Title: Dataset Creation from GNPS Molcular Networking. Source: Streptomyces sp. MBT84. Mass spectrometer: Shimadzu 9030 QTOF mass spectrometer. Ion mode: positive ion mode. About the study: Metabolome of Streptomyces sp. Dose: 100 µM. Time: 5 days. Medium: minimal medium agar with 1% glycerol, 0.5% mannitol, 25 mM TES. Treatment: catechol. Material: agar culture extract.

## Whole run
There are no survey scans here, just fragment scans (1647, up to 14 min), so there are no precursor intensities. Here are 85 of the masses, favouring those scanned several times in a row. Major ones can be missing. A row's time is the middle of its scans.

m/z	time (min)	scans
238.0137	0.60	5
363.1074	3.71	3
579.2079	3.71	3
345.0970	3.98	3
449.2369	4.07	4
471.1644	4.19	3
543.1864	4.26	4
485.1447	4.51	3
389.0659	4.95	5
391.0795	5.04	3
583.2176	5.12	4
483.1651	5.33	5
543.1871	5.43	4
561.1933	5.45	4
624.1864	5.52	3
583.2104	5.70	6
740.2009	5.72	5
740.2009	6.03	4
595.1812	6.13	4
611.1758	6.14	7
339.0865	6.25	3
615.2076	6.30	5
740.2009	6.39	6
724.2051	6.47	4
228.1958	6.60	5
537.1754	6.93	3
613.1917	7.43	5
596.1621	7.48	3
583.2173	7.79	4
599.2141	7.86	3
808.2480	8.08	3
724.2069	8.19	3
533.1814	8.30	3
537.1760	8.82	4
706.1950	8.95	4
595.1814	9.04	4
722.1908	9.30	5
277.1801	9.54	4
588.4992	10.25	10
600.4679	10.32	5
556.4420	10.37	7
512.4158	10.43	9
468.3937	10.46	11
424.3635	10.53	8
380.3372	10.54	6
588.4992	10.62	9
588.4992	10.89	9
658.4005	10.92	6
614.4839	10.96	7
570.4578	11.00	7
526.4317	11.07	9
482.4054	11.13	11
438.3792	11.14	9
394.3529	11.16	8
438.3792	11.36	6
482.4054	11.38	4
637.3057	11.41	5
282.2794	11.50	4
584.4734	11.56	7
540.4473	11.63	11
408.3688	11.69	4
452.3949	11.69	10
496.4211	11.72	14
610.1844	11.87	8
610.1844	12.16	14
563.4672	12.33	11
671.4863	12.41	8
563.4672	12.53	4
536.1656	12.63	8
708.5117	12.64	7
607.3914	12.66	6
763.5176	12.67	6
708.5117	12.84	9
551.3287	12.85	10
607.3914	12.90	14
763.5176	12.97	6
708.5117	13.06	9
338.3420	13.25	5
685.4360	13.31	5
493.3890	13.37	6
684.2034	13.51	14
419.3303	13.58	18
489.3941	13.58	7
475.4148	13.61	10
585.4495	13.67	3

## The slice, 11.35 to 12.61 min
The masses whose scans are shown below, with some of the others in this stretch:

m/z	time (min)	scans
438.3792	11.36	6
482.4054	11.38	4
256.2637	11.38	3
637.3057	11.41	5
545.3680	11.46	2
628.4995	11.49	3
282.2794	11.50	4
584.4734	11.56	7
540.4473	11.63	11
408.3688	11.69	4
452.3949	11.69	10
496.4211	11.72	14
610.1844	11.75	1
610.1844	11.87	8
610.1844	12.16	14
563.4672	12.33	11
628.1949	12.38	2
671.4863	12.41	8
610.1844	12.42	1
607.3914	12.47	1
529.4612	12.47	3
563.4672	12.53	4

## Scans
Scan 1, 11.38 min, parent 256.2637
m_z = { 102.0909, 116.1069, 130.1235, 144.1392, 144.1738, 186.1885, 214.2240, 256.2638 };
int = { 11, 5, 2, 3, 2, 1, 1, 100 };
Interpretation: Ion C16H34NO+, likely [M+H]+ of C16H33NO; structure open. (p = 0.94). Likely class: Fatty Acyls.
Peak assignments:
  256.2638: C16H34NO+ precursor
  144.1738: C9H22N+
  130.1235: C7H16NO+
  116.1069: C6H14NO+
  102.0909: C5H12NO+
Chance of each structure for C16H33NO [M+H]+:
  Palmitamide, CCCCCCCCCCCCCCCC(N)=O, p=0.10
  N,N-dimethyltetradecanamide, CCCCCCCCCCCCCC(=O)N(C)C, p=0.05
  N-methylpentadecanamide, CCCCCCCCCCCCCCC(=O)NC, p=0.04
  none of these, p=0.81

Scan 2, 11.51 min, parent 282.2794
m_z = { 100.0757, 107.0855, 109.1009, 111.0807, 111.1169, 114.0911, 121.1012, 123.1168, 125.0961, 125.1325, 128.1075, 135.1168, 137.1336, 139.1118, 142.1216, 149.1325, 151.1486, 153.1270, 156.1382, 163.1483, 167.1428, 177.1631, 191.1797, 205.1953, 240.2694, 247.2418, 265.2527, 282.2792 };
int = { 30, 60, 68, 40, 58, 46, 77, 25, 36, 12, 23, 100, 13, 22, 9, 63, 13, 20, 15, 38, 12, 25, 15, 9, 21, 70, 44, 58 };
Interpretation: Tentatively the lipid FA 18:1 amide (C18H35NO, [M+H]+). (p = 0.52).
Peak assignments:
  282.2792: C18H36NO+ precursor
  265.2527: C18H33O+ (NH3 lost)
  247.2418: C18H31+ (H2O + NH3 lost)
  240.2694: C16H34N+ (C2H2O lost)
  205.1953: C15H25+
  167.1428: C11H19O+
  156.1382: C9H18NO+
  153.1270: C10H17O+
  151.1486: C11H19+
  149.1325: C11H17+
  142.1216: C8H16NO+
  139.1118: C9H15O+
  135.1168: C10H15+
  128.1075: C7H14NO+
  125.1325: C9H17+
  125.0961: C8H13O+
  123.1168: C9H15+
  121.1012: C9H13+
  114.0911: C6H12NO+
  111.1169: C8H15+
  111.0807: C7H11O+
  109.1009: C8H13+
  107.0855: C8H11+
  100.0757: C5H10NO+

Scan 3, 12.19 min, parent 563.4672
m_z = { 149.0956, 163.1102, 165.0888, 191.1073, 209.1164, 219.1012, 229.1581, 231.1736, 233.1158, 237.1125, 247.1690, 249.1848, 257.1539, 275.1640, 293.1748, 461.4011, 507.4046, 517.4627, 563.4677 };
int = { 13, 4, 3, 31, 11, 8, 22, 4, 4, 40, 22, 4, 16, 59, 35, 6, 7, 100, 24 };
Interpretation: Ion C35H63O5+, likely [M+H]+ of C35H62O5; structure open. (p = 0.87).
Peak assignments:
  563.4677: C35H63O5+ precursor
  517.4627: C34H61O3+ (CH2O2 lost)
  507.4046: C31H55O5+ (C4H8 lost)
  293.1748: C17H25O4+
  275.1640: C17H23O3+
  257.1539: C17H21O2+
  247.1690: C16H23O2+
  237.1125: C13H17O4+
  231.1736: C16H23O+
  229.1581: C16H21O+
  219.1012: C13H15O3+
  209.1164: C12H17O3+
  191.1073: C12H15O2+
  149.0956: C10H13O+

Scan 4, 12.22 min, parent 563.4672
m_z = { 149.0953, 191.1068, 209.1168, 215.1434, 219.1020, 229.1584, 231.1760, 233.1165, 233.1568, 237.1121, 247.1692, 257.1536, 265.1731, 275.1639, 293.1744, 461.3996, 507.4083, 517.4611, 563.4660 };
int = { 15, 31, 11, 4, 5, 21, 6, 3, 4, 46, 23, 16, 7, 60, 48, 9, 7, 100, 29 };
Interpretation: Ion C35H63O5+, likely [M+H]+ of C35H62O5; structure open. (p = 0.87).
Peak assignments:
  563.4660: C35H63O5+ precursor
  517.4611: C34H61O3+ (CH2O2 lost)
  461.3996: C30H53O3+
  293.1744: C17H25O4+
  275.1639: C17H23O3+
  257.1536: C17H21O2+
  247.1692: C16H23O2+
  237.1121: C13H17O4+
  229.1584: C16H21O+
  219.1020: C13H15O3+
  209.1168: C12H17O3+
  191.1068: C12H15O2+
  149.0953: C10H13O+

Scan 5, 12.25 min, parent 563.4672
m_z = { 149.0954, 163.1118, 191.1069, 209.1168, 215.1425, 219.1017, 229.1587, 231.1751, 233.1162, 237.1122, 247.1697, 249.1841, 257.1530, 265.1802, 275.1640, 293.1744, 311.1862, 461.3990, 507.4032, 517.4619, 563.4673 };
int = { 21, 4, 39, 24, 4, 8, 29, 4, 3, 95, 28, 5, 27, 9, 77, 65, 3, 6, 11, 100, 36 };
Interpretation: Ion C35H63O5+, likely [M+H]+ of C35H62O5; structure open. (p = 0.76).
Peak assignments:
  563.4673: C35H63O5+ precursor
  517.4619: C34H61O3+ (CH2O2 lost)
  507.4032: C31H55O5+ (C4H8 lost)
  461.3990: C30H53O3+
  293.1744: C17H25O4+
  275.1640: C17H23O3+
  265.1802: C16H25O3+
  257.1530: C17H21O2+
  249.1841: C16H25O2+
  247.1697: C16H23O2+
  237.1122: C13H17O4+
  229.1587: C16H21O+
  219.1017: C13H15O3+
  215.1425: C15H19O+
  209.1168: C12H17O3+
  191.1069: C12H15O2+
  149.0954: C10H13O+

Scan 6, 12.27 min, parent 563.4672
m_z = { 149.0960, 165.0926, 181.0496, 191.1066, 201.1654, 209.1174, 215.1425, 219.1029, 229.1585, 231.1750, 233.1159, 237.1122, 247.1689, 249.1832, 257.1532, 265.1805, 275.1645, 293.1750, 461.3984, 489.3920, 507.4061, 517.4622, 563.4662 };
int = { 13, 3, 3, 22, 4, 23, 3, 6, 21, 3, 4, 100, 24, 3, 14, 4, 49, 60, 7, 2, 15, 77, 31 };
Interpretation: Ion C35H63O5+, likely [M+H]+ of C35H62O5; structure open. (p = 0.77).
Peak assignments:
  563.4662: C35H63O5+ precursor
  517.4622: C34H61O3+ (CH2O2 lost)
  507.4061: C31H55O5+ (C4H8 lost)
  461.3984: C30H53O3+
  293.1750: C17H25O4+
  275.1645: C17H23O3+
  257.1532: C17H21O2+
  247.1689: C16H23O2+
  237.1122: C13H17O4+
  229.1585: C16H21O+
  209.1174: C12H17O3+
  191.1066: C12H15O2+
  149.0960: C10H13O+

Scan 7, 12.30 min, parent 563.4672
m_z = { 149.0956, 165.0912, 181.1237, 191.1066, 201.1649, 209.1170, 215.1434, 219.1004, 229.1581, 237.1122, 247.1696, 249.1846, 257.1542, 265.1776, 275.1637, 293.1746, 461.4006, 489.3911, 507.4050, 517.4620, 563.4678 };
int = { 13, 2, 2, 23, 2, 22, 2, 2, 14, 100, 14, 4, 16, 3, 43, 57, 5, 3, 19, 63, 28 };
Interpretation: Ion C35H63O5+, likely [M+H]+ of C35H62O5; structure open. (p = 0.77).
Peak assignments:
  563.4678: C35H63O5+ precursor
  517.4620: C34H61O3+ (CH2O2 lost)
  507.4050: C31H55O5+ (C4H8 lost)
  461.4006: C30H53O3+
  293.1746: C17H25O4+
  275.1637: C17H23O3+
  257.1542: C17H21O2+
  247.1696: C16H23O2+
  237.1122: C13H17O4+
  229.1581: C16H21O+
  209.1170: C12H17O3+
  191.1066: C12H15O2+
  149.0956: C10H13O+

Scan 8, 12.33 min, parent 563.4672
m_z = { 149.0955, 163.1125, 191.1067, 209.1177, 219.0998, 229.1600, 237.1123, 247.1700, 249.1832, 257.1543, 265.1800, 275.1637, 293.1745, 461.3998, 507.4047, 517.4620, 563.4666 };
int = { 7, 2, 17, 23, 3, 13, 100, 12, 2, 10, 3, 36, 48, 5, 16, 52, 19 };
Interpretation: Ion C35H63O5+, likely [M+H]+ of C35H62O5; structure open. (p = 0.77).
Peak assignments:
  563.4666: C35H63O5+ precursor
  517.4620: C34H61O3+ (CH2O2 lost)
  507.4047: C31H55O5+ (C4H8 lost)
  461.3998: C30H53O3+
  293.1745: C17H25O4+
  275.1637: C17H23O3+
  257.1543: C17H21O2+
  247.1700: C16H23O2+
  237.1123: C13H17O4+
  209.1177: C12H17O3+
  191.1067: C12H15O2+
  149.0955: C10H13O+

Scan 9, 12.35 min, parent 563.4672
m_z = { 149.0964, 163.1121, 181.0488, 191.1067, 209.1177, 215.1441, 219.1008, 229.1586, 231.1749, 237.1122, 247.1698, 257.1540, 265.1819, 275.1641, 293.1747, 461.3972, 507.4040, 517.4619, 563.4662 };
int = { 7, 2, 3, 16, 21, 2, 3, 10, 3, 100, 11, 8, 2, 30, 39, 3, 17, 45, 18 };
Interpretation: Ion C35H63O5+, likely [M+H]+ of C35H62O5; structure open. (p = 0.77).
Peak assignments:
  563.4662: C35H63O5+ precursor
  517.4619: C34H61O3+ (CH2O2 lost)
  507.4040: C31H55O5+ (C4H8 lost)
  293.1747: C17H25O4+
  275.1641: C17H23O3+
  257.1540: C17H21O2+
  247.1698: C16H23O2+
  237.1122: C13H17O4+
  229.1586: C16H21O+
  209.1177: C12H17O3+
  191.1067: C12H15O2+
  149.0964: C10H13O+

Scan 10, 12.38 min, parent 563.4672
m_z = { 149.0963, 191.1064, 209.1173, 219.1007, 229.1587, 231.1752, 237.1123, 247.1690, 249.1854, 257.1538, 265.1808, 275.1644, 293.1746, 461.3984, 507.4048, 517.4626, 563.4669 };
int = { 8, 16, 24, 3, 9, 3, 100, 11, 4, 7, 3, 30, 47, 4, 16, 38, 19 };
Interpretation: Ion formula probably C35H63O5+. (p = 0.87).
Peak assignments:
  563.4669: C35H63O5+ precursor
  517.4626: C34H61O3+ (CH2O2 lost)
  507.4048: C31H55O5+ (C4H8 lost)
  293.1746: C17H25O4+
  275.1644: C17H23O3+
  257.1538: C17H21O2+
  247.1690: C16H23O2+
  237.1123: C13H17O4+
  229.1587: C16H21O+
  209.1173: C12H17O3+
  191.1064: C12H15O2+
  149.0963: C10H13O+

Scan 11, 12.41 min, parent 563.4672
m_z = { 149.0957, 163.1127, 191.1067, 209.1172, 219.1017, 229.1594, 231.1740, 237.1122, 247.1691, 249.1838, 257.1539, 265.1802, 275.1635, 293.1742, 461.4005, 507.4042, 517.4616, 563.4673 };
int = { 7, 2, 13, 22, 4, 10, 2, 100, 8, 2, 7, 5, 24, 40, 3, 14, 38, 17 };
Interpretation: Ion formula probably C35H63O5+. (p = 0.87).
Peak assignments:
  563.4673: C35H63O5+ precursor
  517.4616: C34H61O3+ (CH2O2 lost)
  507.4042: C31H55O5+ (C4H8 lost)
  293.1742: C17H25O4+
  275.1635: C17H23O3+
  265.1802: C16H25O3+
  257.1539: C17H21O2+
  247.1691: C16H23O2+
  237.1122: C13H17O4+
  229.1594: C16H21O+
  209.1172: C12H17O3+
  191.1067: C12H15O2+
  149.0957: C10H13O+

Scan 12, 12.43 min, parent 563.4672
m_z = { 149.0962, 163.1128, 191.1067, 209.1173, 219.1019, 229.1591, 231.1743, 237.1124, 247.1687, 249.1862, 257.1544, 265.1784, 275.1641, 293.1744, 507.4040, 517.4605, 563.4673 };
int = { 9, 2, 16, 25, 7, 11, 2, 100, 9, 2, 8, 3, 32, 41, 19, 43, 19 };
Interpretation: Ion C35H63O5+, likely [M+H]+ of C35H62O5; structure open. (p = 0.77).
Peak assignments:
  563.4673: C35H63O5+ precursor
  517.4605: C34H61O3+ (CH2O2 lost)
  507.4040: C31H55O5+ (C4H8 lost)
  293.1744: C17H25O4+
  275.1641: C17H23O3+
  257.1544: C17H21O2+
  247.1687: C16H23O2+
  237.1124: C13H17O4+
  229.1591: C16H21O+
  219.1019: C13H15O3+
  209.1173: C12H17O3+
  191.1067: C12H15O2+
  149.0962: C10H13O+

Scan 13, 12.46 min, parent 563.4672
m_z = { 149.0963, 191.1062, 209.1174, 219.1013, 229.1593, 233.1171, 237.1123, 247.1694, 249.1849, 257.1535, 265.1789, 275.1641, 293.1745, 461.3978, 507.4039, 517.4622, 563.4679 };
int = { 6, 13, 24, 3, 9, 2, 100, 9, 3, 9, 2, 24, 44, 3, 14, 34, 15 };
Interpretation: Ion formula probably C35H63O5+. (p = 0.87).
Peak assignments:
  563.4679: C35H63O5+ precursor
  517.4622: C34H61O3+ (CH2O2 lost)
  507.4039: C31H55O5+ (C4H8 lost)
  293.1745: C17H25O4+
  275.1641: C17H23O3+
  257.1535: C17H21O2+
  247.1694: C16H23O2+
  237.1123: C13H17O4+
  229.1593: C16H21O+
  209.1174: C12H17O3+
  191.1062: C12H15O2+
  149.0963: C10H13O+

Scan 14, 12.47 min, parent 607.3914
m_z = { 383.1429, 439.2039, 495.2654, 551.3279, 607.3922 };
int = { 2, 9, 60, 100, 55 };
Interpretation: Ion formula C38H56O4P+; adduct and structure open. (p = 0.93).
Peak assignments:
  607.3922: C38H56O4P+ precursor
  551.3279: C34H48O4P+ (C4H8 lost)
  495.2654: C30H40O4P+
  439.2039: C26H32O4P+
Chance of each structure for C38H55O4P [M+H]+:
  (2-tert-butylphenyl) bis(2,4-ditert-butylphenyl) phosphate, CC(C)(C)c1ccc(OP(=O)(Oc2ccccc2C(C)(C)C)Oc2ccc(C(C)(C)C)cc2C(C)(C)C)c(C(C)(C)C)c1, p=0.16
  none of these, p=0.84

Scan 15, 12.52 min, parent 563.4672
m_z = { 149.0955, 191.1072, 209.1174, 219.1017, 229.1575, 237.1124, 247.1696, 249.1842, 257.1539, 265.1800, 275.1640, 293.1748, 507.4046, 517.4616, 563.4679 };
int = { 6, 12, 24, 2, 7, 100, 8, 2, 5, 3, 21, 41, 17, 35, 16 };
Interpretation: Ion C35H63O5+, likely [M+H]+ of C35H62O5; structure open. (p = 0.77).
Peak assignments:
  563.4679: C35H63O5+ precursor
  517.4616: C34H61O3+ (CH2O2 lost)
  507.4046: C31H55O5+ (C4H8 lost)
  293.1748: C17H25O4+
  275.1640: C17H23O3+
  257.1539: C17H21O2+
  247.1696: C16H23O2+
  237.1124: C13H17O4+
  209.1174: C12H17O3+
  191.1072: C12H15O2+
  149.0955: C10H13O+

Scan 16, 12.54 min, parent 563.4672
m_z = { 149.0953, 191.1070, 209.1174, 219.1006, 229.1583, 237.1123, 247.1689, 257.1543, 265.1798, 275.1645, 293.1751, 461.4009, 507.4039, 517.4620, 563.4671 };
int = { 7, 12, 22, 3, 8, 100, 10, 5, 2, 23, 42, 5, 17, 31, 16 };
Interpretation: Ion formula probably C35H63O5+. (p = 0.87).
Peak assignments:
  563.4671: C35H63O5+ precursor
  517.4620: C34H61O3+ (CH2O2 lost)
  507.4039: C31H55O5+ (C4H8 lost)
  293.1751: C17H25O4+
  275.1645: C17H23O3+
  257.1543: C17H21O2+
  247.1689: C16H23O2+
  237.1123: C13H17O4+
  229.1583: C16H21O+
  209.1174: C12H17O3+
  191.1070: C12H15O2+
  149.0953: C10H13O+

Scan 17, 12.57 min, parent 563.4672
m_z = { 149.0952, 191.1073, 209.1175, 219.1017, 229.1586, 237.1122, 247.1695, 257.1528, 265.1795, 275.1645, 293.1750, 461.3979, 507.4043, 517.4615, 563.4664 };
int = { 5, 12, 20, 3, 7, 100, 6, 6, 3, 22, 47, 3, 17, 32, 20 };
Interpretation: Ion formula probably C35H63O5+. (p = 0.87).
Peak assignments:
  563.4664: C35H63O5+ precursor
  517.4615: C34H61O3+ (CH2O2 lost)
  507.4043: C31H55O5+ (C4H8 lost)
  293.1750: C17H25O4+
  275.1645: C17H23O3+
  257.1528: C17H21O2+
  247.1695: C16H23O2+
  237.1122: C13H17O4+
  229.1586: C16H21O+
  209.1175: C12H17O3+
  191.1073: C12H15O2+
  149.0952: C10H13O+

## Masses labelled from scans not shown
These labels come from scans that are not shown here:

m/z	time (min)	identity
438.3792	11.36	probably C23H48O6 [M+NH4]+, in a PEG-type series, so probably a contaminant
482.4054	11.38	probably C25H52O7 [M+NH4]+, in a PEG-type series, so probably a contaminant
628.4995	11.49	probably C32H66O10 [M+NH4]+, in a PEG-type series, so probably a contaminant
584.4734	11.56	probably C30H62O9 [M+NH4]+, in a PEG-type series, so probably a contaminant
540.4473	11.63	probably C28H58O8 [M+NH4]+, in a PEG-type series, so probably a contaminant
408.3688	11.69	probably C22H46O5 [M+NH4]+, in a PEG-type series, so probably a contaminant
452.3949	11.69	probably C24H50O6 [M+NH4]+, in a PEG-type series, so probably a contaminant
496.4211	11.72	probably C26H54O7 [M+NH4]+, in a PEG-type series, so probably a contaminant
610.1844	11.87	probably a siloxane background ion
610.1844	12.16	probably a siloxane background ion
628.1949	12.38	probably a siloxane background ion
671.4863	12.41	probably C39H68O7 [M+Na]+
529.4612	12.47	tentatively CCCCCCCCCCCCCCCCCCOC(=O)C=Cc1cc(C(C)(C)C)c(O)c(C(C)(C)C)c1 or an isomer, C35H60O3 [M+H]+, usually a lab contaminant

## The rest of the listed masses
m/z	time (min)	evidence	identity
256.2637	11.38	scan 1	probably C16H33NO [M+H]+
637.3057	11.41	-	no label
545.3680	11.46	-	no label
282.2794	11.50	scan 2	tentatively FA 18:1 amide, C18H35NO [M+H]+, usually a lab contaminant
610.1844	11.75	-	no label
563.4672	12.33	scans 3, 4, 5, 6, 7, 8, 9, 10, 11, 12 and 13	probably C35H62O5 [M+H]+
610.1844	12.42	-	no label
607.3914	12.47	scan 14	C38H56O4P+
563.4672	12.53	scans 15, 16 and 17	probably C35H62O5 [M+H]+